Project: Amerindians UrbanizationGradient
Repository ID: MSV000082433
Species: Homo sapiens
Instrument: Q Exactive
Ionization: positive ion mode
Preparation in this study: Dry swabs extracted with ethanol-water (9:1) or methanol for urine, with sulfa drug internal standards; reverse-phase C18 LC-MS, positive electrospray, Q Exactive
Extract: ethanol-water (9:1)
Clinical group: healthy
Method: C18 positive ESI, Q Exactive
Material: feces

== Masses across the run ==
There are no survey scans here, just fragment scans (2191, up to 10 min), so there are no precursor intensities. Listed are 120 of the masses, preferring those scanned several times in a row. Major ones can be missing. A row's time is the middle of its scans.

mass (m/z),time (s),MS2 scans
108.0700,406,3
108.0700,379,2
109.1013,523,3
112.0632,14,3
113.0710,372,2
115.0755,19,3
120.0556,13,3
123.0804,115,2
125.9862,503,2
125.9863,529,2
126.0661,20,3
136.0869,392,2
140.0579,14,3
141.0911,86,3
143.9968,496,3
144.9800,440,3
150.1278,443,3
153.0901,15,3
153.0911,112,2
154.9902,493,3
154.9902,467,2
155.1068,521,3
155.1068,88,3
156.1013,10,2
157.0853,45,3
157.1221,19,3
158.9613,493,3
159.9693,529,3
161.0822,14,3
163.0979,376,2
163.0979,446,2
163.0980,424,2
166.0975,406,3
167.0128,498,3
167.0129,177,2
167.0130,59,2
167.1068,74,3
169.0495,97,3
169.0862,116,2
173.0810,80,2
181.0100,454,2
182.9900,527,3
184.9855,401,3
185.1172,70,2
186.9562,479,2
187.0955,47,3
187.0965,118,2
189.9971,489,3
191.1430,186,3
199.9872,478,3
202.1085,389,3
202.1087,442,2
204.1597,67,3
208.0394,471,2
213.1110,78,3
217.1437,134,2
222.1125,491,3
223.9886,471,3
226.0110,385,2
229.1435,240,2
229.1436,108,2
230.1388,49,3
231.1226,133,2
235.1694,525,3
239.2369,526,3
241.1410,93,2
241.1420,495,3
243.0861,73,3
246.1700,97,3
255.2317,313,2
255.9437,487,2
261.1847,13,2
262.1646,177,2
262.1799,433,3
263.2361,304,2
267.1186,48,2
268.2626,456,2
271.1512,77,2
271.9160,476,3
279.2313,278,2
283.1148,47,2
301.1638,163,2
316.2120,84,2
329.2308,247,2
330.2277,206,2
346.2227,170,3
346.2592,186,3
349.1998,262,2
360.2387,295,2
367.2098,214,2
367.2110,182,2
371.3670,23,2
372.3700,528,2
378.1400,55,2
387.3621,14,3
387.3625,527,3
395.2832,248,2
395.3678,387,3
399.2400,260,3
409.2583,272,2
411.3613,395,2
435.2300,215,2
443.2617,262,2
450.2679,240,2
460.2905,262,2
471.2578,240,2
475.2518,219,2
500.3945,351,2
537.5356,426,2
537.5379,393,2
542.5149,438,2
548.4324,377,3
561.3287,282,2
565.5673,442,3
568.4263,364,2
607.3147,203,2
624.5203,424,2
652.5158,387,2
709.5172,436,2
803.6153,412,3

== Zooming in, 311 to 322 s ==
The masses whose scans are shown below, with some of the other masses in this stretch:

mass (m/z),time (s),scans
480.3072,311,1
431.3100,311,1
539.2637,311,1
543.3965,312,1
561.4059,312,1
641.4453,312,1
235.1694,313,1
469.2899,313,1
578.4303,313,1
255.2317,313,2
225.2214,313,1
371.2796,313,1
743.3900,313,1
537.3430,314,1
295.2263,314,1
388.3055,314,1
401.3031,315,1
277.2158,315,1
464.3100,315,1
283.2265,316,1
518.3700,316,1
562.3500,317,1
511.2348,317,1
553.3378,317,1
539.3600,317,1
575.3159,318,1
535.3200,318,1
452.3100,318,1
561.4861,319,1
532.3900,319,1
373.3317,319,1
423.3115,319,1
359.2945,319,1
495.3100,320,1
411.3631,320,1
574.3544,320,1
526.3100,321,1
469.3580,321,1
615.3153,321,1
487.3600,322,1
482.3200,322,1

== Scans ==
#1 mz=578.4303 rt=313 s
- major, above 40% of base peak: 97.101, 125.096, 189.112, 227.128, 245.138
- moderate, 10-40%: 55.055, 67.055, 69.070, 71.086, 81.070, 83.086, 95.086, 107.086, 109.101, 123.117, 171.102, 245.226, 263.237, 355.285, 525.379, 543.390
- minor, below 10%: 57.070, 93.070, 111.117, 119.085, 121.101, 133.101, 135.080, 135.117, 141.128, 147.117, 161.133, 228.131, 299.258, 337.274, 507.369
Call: Likely formula C30H56O9 ([M+NH4]+, ion C30H60NO9+). Likely class: Fatty Acyls.
Assigned peaks:
  543.390 C30H55O8+ (loss of H2O + NH3)
  525.379 C30H53O7+ (loss of 2 H2O + NH3)
  507.369 C30H51O6+
  355.285 C21H39O4+
  299.258 C18H35O3+
  263.237 C18H31O+
  245.226 C18H29+
  245.138 C12H21O5+
  227.128 C12H19O4+
  189.112 C9H17O4+
  171.102 C9H15O3+
  161.133 C12H17+
  147.117 C11H15+
  141.128 C9H17O+
  135.117 C10H15+
  135.080 C9H11O+
  123.117 C9H15+
  119.085 C9H11+
  111.117 C8H15+
  109.101 C8H13+
  107.086 C8H11+
  97.101 C7H13+
  95.086 C7H11+
  93.070 C7H9+
  83.086 C6H11+
  81.070 C6H9+
  71.086 C5H11+
  69.070 C5H9+
  67.055 C5H7+
  57.070 C4H9+
  55.055 C4H7+

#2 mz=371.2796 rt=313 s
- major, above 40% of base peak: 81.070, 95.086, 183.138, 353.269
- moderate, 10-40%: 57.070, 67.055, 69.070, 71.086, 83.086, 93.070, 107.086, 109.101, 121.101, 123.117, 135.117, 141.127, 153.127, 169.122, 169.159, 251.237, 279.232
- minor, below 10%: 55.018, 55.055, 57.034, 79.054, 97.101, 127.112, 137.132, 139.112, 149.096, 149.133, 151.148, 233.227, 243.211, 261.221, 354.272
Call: A weak lead: MG 18:2;O, C21H38O5, [M+H]+.
Assigned peaks:
  353.269 C21H37O4+ (loss of H2O)
  279.232 C18H31O2+ (loss of C3H8O3)
  261.221 C18H29O+
  251.237 C17H31O+
  243.211 C18H27+
  233.227 C17H29+
  183.138 C11H19O2+
  169.159 C11H21O+
  169.122 C10H17O2+
  153.127 C10H17O+
  151.148 C11H19+
  149.133 C11H17+
  149.096 C10H13O+
  141.127 C9H17O+
  139.112 C9H15O+
  137.132 C10H17+
  135.117 C10H15+
  127.112 C8H15O+
  123.117 C9H15+
  109.101 C8H13+
  107.086 C8H11+
  97.101 C7H13+
  95.086 C7H11+
  93.070 C7H9+
  83.086 C6H11+
  81.070 C6H9+
  79.054 C6H7+
  71.086 C5H11+
  69.070 C5H9+
  67.055 C5H7+
  57.070 C4H9+
  57.034 C3H5O+
  55.055 C4H7+
  55.018 C3H3O+

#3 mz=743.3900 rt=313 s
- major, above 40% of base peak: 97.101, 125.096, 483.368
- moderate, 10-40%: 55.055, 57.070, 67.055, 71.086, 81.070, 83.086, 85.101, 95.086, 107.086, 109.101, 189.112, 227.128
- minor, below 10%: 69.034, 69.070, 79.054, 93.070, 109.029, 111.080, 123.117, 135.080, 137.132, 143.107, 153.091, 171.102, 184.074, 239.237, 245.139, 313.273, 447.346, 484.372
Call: Low-mass fragments fit 123.117 C9H15+, 109.101 C8H13+, 107.086 C8H11+, 97.101 C7H13+, 95.086 C7H11+, 85.101 C6H13+, 83.086 C6H11+, 81.070 C6H9+, 71.086 C5H11+, 69.070 C5H9+, 67.055 C5H7+, 57.070 C4H9+, 55.055 C4H7+. No confident formula. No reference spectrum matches.

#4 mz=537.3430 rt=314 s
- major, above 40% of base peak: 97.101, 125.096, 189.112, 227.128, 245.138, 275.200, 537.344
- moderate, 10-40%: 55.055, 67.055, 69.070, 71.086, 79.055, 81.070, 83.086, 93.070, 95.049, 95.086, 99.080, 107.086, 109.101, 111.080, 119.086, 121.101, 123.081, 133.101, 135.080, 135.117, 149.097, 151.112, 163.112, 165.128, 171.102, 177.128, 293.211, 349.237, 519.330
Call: Formula candidates: C30H49O8+ 0.81. If right, neutral C30H48O8, [M+H]+. Under C30H49O8+: fragment formulas: 519.330 C30H47O7+, 349.237 C21H33O4+, 293.211 C18H29O3+, 275.200 C18H27O2+, 245.138 C12H21O5+, 227.128 C12H19O4+, 189.112 C9H17O4+, 177.128 C12H17O+, 171.102 C9H15O3+, 165.128 C11H17O+, 163.112 C11H15O+, 151.112 C10H15O+, 149.097 C10H13O+, 135.117 C10H15+, 135.080 C9H11O+, 119.086 C9H11+, 111.080 C7H11O+, 109.101 C8H13+, 107.086 C8H11+, 99.080 C6H11O+, 97.101 C7H13+, 95.086 C7H11+, 95.049 C6H7O+, 93.070 C7H9+, 83.086 C6H11+, 81.070 C6H9+, 79.055 C6H7+, 71.086 C5H11+, 69.070 C5H9+, 67.055 C5H7+, 55.055 C4H7+. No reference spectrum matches.

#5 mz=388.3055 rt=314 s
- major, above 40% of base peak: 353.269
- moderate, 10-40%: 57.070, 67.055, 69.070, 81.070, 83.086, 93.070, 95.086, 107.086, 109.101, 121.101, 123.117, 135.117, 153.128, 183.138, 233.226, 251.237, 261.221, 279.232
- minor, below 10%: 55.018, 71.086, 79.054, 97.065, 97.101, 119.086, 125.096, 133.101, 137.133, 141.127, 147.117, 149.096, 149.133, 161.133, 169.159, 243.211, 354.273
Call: Appears at about the same time as scan 2, and together they fit one molecule, C21H38O5, as [M+H]+ there and [M+NH4]+ here. Probably MG 18:2;O, C21H38O5, as [M+NH4]+.
Assigned peaks:
  353.269 C21H37O4+ (loss of H2O + NH3)
  279.232 C18H31O2+
  261.221 C18H29O+
  251.237 C17H31O+
  243.211 C18H27+
  183.138 C11H19O2+
  169.159 C11H21O+
  161.133 C12H17+
  153.128 C10H17O+
  149.133 C11H17+
  149.096 C10H13O+
  147.117 C11H15+
  141.127 C9H17O+
  137.133 C10H17+
  135.117 C10H15+
  123.117 C9H15+
  119.086 C9H11+
  109.101 C8H13+
  107.086 C8H11+
  97.101 C7H13+
  97.065 C6H9O+
  95.086 C7H11+
  93.070 C7H9+
  83.086 C6H11+
  81.070 C6H9+
  79.054 C6H7+
  71.086 C5H11+
  69.070 C5H9+
  67.055 C5H7+
  57.070 C4H9+
  55.018 C3H3O+

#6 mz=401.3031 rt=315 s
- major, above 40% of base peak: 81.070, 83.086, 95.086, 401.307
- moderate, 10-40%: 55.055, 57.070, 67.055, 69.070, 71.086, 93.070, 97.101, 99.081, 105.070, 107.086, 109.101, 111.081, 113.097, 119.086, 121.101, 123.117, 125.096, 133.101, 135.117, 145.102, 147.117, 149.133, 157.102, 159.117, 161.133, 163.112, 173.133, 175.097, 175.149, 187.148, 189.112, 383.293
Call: Tentative composition C26H41O3+.
Assigned peaks:
  401.307 C26H41O3+ (precursor)
  383.293 C26H39O2+ (loss of H2O)
  187.148 C14H19+
  175.149 C13H19+
  173.133 C13H17+
  163.112 C11H15O+
  161.133 C12H17+
  159.117 C12H15+
  157.102 C12H13+
  149.133 C11H17+
  147.117 C11H15+
  145.102 C11H13+
  135.117 C10H15+
  123.117 C9H15+
  119.086 C9H11+
  113.097 C7H13O+
  111.081 C7H11O+
  109.101 C8H13+
  107.086 C8H11+
  105.070 C8H9+
  99.081 C6H11O+
  97.101 C7H13+
  95.086 C7H11+
  93.070 C7H9+
  83.086 C6H11+
  81.070 C6H9+
  71.086 C5H11+
  69.070 C5H9+
  67.055 C5H7+
  57.070 C4H9+
  55.055 C4H7+
Possible structures for C26H40O3 [M+H]+ (probability):
  0.21 Inecalcitol, CC(CC#CC(C)(C)O)C1CCC2C(=CC=C3CC(O)CC(O)C3)CCCC21C
  0.05 CCC(=O)CCC(C)C1CCC2C3C(=O)C=C4CC(O)CCC4(C)C3CCC12C (in silico)
  0.05 CC(=O)C(C)CC(C)C1CCC2C3C(=O)CC4CC(=O)CCC4(C)C3CCC12C
  0.04 CC=C1C(=O)C2C(CCC3(C)C(C(C)CCC=O)CCC23)C2(C)CCC(O)CC12
  0.65 none of these

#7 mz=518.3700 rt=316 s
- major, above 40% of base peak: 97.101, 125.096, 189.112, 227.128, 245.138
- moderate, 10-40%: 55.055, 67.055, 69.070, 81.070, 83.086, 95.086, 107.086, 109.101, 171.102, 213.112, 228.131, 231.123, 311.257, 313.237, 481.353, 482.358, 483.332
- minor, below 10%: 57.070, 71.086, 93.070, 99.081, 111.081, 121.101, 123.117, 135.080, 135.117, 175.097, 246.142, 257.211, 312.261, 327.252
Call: Tentative composition C27H52NO8+.
Assigned peaks:
  483.332 C27H47O7+ (loss of H2O + NH3)
  327.252 C19H35O4+
  313.237 C18H33O4+
  311.257 C19H35O3+
  257.211 C15H29O3+
  245.138 C12H21O5+
  231.123 C11H19O5+
  227.128 C12H19O4+
  213.112 C11H17O4+
  189.112 C9H17O4+
  175.097 C8H15O4+
  171.102 C9H15O3+
  135.117 C10H15+
  135.080 C9H11O+
  123.117 C9H15+
  111.081 C7H11O+
  109.101 C8H13+
  107.086 C8H11+
  99.081 C6H11O+
  97.101 C7H13+
  95.086 C7H11+
  93.070 C7H9+
  83.086 C6H11+
  81.070 C6H9+
  71.086 C5H11+
  69.070 C5H9+
  67.055 C5H7+
  57.070 C4H9+
  55.055 C4H7+

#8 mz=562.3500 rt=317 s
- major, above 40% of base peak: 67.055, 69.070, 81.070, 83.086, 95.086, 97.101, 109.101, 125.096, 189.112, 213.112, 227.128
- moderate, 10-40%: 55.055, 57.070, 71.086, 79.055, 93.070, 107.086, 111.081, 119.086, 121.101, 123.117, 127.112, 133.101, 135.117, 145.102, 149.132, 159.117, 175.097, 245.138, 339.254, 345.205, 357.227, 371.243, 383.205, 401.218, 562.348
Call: Low-mass fragments fit 159.117 C12H15+, 149.132 C11H17+, 145.102 C11H13+, 135.117 C10H15+, 123.117 C9H15+, 119.086 C9H11+, 109.101 C8H13+, 107.086 C8H11+, 97.101 C7H13+, 95.086 C7H11+, 93.070 C7H9+, 83.086 C6H11+, 81.070 C6H9+, 79.055 C6H7+, 71.086 C5H11+, 69.070 C5H9+, 67.055 C5H7+, 57.070 C4H9+, 55.055 C4H7+. Formula candidates: C28H53NO8P+ 0.29. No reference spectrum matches.

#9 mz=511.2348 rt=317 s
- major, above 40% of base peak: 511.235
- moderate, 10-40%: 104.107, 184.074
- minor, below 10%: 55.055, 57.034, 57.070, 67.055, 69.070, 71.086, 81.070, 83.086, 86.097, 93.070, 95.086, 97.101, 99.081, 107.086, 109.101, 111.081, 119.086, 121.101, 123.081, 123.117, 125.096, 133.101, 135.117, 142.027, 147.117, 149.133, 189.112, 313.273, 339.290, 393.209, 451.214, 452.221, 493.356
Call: Precursor loses C2H4O2 to 451.214. Low-mass fragments fit 149.133 C11H17+, 147.117 C11H15+, 135.117 C10H15+, 123.117 C9H15+, 119.086 C9H11+, 109.101 C8H13+, 107.086 C8H11+, 104.107 C5H14NO+, 99.081 C6H11O+, 97.101 C7H13+, 95.086 C7H11+, 93.070 C7H9+, 86.097 C5H12N+, 83.086 C6H11+, 81.070 C6H9+, 71.086 C5H11+, 69.070 C5H9+, 67.055 C5H7+, 57.070 C4H9+, 57.034 C3H5O+, 55.055 C4H7+. Often a marker: 104.107 (choline); isomers are possible. No confident formula. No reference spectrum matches.

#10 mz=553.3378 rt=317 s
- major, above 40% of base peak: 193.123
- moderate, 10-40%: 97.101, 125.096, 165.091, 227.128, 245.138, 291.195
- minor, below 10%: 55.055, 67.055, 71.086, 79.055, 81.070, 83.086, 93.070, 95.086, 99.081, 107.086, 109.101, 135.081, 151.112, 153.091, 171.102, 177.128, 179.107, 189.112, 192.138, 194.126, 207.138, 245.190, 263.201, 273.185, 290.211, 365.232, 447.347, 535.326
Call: Tentative composition C28H50NaO9+.
Assigned peaks:
  535.326 C28H48NaO8+ (loss of H2O)
  245.190 C17H25O+
  245.138 C12H21O5+
  227.128 C12H19O4+
  193.123 C12H17O2+
  189.112 C9H17O4+
  171.102 C9H15O3+
  165.091 C10H13O2+
  135.081 C9H11O+
  109.101 C8H13+
  107.086 C8H11+
  99.081 C6H11O+
  97.101 C7H13+
  93.070 C7H9+
  81.070 C6H9+
  71.086 C5H11+
  67.055 C5H7+

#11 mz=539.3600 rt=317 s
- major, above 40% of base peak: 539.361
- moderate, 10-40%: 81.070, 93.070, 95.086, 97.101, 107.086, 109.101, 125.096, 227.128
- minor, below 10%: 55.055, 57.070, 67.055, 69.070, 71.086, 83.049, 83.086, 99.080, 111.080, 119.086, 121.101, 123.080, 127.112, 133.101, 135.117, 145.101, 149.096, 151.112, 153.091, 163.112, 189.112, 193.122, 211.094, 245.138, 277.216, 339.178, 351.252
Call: Tentative composition C30H51O8+. A better scan would help confirm this.
Assigned peaks:
  539.361 C30H51O8+ (precursor)
  351.252 C21H35O4+
  277.216 C18H29O2+
  245.138 C12H21O5+
  227.128 C12H19O4+
  193.122 C12H17O2+
  189.112 C9H17O4+
  163.112 C11H15O+
  153.091 C9H13O2+
  151.112 C10H15O+
  149.096 C10H13O+
  145.101 C11H13+
  135.117 C10H15+
  127.112 C8H15O+
  119.086 C9H11+
  111.080 C7H11O+
  109.101 C8H13+
  107.086 C8H11+
  99.080 C6H11O+
  97.101 C7H13+
  95.086 C7H11+
  93.070 C7H9+
  83.086 C6H11+
  83.049 C5H7O+
  81.070 C6H9+
  71.086 C5H11+
  69.070 C5H9+
  67.055 C5H7+
  57.070 C4H9+
  55.055 C4H7+

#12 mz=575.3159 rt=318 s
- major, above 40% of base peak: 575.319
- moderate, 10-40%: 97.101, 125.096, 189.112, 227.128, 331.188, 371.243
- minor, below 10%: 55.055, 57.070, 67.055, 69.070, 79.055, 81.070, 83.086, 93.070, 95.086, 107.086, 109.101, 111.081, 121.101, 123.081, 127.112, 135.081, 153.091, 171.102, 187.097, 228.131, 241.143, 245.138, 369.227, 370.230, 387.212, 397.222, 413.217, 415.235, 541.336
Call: Low-mass fragments fit 109.101 C8H13+, 107.086 C8H11+, 97.101 C7H13+, 95.086 C7H11+, 93.070 C7H9+, 83.086 C6H11+, 81.070 C6H9+, 79.055 C6H7+, 69.070 C5H9+, 67.055 C5H7+, 57.070 C4H9+, 55.055 C4H7+. No confident formula. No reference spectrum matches.

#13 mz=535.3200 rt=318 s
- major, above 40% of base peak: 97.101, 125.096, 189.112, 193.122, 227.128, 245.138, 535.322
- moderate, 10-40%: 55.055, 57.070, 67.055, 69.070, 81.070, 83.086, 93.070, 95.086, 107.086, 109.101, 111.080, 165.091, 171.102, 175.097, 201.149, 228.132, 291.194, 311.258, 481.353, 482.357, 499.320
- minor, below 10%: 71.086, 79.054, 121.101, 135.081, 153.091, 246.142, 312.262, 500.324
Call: Low-mass fragments fit 109.101 C8H13+, 107.086 C8H11+, 97.101 C7H13+, 95.086 C7H11+, 93.070 C7H9+, 83.086 C6H11+, 81.070 C6H9+, 79.054 C6H7+, 71.086 C5H11+, 69.070 C5H9+, 67.055 C5H7+, 57.070 C4H9+, 55.055 C4H7+. Formula candidates: C30H48O6P+ 0.27. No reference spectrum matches.

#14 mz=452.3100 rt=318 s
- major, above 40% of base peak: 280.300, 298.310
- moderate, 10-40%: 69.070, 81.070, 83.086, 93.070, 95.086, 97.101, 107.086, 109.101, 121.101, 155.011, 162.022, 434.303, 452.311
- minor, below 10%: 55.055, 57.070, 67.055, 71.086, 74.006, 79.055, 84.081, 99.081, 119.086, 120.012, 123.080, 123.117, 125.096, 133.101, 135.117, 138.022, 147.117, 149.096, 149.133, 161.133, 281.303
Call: Low-mass fragments fit 161.133 C12H17+, 149.133 C11H17+, 147.117 C11H15+, 135.117 C10H15+, 123.117 C9H15+, 119.086 C9H11+, 109.101 C8H13+, 107.086 C8H11+, 97.101 C7H13+, 95.086 C7H11+, 93.070 C7H9+, 84.081 C5H10N+, 83.086 C6H11+, 81.070 C6H9+, 79.055 C6H7+, 71.086 C5H11+, 69.070 C5H9+, 67.055 C5H7+, 57.070 C4H9+, 55.055 C4H7+. No confident formula. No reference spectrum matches.

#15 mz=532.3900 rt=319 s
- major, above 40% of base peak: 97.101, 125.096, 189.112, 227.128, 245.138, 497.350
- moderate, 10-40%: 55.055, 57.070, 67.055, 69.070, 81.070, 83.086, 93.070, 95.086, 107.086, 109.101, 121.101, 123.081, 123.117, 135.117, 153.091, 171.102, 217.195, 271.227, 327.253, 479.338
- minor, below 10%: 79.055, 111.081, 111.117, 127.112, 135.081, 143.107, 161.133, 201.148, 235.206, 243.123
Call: Low-mass fragments fit 161.133 C12H17+, 135.117 C10H15+, 123.117 C9H15+, 111.117 C8H15+, 109.101 C8H13+, 107.086 C8H11+, 97.101 C7H13+, 95.086 C7H11+, 93.070 C7H9+, 83.086 C6H11+, 81.070 C6H9+, 79.055 C6H7+, 69.070 C5H9+, 67.055 C5H7+, 57.070 C4H9+, 55.055 C4H7+. No confident formula. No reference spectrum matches.

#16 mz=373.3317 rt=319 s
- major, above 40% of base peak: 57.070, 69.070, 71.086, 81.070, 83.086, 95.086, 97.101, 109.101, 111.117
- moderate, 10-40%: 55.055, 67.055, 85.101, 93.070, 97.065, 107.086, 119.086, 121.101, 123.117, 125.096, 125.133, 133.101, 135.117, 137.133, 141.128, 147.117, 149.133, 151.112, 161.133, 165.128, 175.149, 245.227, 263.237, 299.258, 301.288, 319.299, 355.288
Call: [M+H]+ of C22H44O4; a weak lead is 11,14-dihydroxydocosanoic acid, CCCCCCCCC(O)CCC(O)CCCCCCCCCC(=O)O or something close to it.
Assigned peaks:
  319.299 C22H39O+ (loss of 3 H2O)
  301.288 C22H37+
  299.258 C18H35O3+ (loss of C4H10O)
  175.149 C13H19+
  165.128 C11H17O+
  161.133 C12H17+
  151.112 C10H15O+
  149.133 C11H17+
  147.117 C11H15+
  141.128 C9H17O+
  137.133 C10H17+
  135.117 C10H15+
  125.133 C9H17+
  123.117 C9H15+
  119.086 C9H11+
  111.117 C8H15+
  109.101 C8H13+
  107.086 C8H11+
  97.101 C7H13+
  97.065 C6H9O+
  95.086 C7H11+
  93.070 C7H9+
  85.101 C6H13+
  83.086 C6H11+
  81.070 C6H9+
  71.086 C5H11+
  69.070 C5H9+
  67.055 C5H7+
  57.070 C4H9+
  55.055 C4H7+

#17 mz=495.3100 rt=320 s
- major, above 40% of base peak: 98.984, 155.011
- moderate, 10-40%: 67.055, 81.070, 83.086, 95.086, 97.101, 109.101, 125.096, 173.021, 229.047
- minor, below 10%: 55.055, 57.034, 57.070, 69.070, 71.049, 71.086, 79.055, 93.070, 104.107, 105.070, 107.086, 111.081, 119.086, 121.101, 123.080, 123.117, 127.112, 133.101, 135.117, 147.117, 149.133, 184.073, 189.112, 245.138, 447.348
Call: Likely formula C24H47O8P ([M+H]+, ion C24H48O8P+).
Assigned peaks:
  229.047 C6H14O7P+
  173.021 C3H10O6P+
  155.011 C3H8O5P+
  149.133 C11H17+
  147.117 C11H15+
  135.117 C10H15+
  127.112 C8H15O+
  123.117 C9H15+
  119.086 C9H11+
  111.081 C7H11O+
  109.101 C8H13+
  107.086 C8H11+
  98.984 H4O4P+
  97.101 C7H13+
  95.086 C7H11+
  93.070 C7H9+
  83.086 C6H11+
  81.070 C6H9+
  79.055 C6H7+
  71.086 C5H11+
  69.070 C5H9+
  67.055 C5H7+
  57.070 C4H9+
  55.055 C4H7+

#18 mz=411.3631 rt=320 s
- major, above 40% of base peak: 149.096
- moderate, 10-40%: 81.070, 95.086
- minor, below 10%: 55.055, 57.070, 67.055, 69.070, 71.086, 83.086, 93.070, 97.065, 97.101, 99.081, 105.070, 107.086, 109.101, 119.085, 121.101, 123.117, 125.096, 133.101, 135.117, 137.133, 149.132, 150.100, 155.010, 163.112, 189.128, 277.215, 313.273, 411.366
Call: Likely formula C29H46O ([M+H]+, ion C29H47O+).
Assigned peaks:
  411.366 C29H47O+ (precursor)
  149.096 C10H13O+
  109.101 C8H13+
  99.081 C6H11O+
  97.101 C7H13+
  95.086 C7H11+
  83.086 C6H11+
  81.070 C6H9+
  71.086 C5H11+
  69.070 C5H9+
Possible structures for C29H46O [M+H]+ (probability):
  0.13 CC(C)=CCCC(C)CCCC(C)=CCCC1(C)CCc2cc(C)c(C)c(C)c2O1
  0.07 CC(C)=CCCC(C)=CCCC(C)CCCC1(C)CCc2c(C)cc(C)c(C)c2O1 (in silico)
  0.80 none of these

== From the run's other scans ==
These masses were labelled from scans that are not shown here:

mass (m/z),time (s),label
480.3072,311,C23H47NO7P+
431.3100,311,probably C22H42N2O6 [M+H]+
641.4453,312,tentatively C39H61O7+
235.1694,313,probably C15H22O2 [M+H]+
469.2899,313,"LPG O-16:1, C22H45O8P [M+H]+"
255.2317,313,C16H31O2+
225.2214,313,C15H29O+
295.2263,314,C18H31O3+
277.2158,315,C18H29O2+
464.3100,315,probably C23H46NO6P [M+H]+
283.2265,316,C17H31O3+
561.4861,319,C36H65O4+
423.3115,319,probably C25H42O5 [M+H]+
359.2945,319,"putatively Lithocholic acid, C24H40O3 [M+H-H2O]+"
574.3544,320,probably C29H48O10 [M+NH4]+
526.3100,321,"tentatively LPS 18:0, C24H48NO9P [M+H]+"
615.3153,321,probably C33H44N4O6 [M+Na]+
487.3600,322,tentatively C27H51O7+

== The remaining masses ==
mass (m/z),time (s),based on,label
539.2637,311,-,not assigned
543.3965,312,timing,probably [M+H-H2O]+ of the molecule that gives 578.4303 (C30H56O9)
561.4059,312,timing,probably [M+H]+ of the molecule that gives 578.4303 (C30H56O9)
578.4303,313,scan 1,probably C30H56O9 [M+NH4]+
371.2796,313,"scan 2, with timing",probably [M+H]+ of the molecule that gives 388.3055 (likely MG 18:2;O)
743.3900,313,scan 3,not assigned
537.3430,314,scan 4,not assigned
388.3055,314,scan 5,"likely MG 18:2;O, C21H38O5 [M+NH4]+"
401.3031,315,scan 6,tentatively C26H41O3+
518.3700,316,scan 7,tentatively C27H52NO8+
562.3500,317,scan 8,not assigned
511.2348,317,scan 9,not assigned
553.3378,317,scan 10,tentatively C28H50NaO9+
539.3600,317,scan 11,tentatively C30H51O8+
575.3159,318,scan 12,not assigned
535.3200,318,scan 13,not assigned
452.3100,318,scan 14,not assigned
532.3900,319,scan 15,not assigned
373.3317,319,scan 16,"tentatively 11,14-dihydroxydocosanoic acid or an isomer, C22H44O4 [M+H]+"
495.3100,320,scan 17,probably C24H47O8P [M+H]+
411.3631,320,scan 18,probably C29H46O [M+H]+
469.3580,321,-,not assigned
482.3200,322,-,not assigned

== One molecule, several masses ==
- At 313 s, 3 masses probably come from one molecule, C30H56O9: 578.4303 [M+NH4]+, 561.4059 [M+H]+ and 543.3965 [M+H-H2O]+.
- At 314 s, 2 masses probably come from one molecule, likely MG 18:2;O (C21H38O5): 388.3055 [M+NH4]+ and 371.2796 [M+H]+.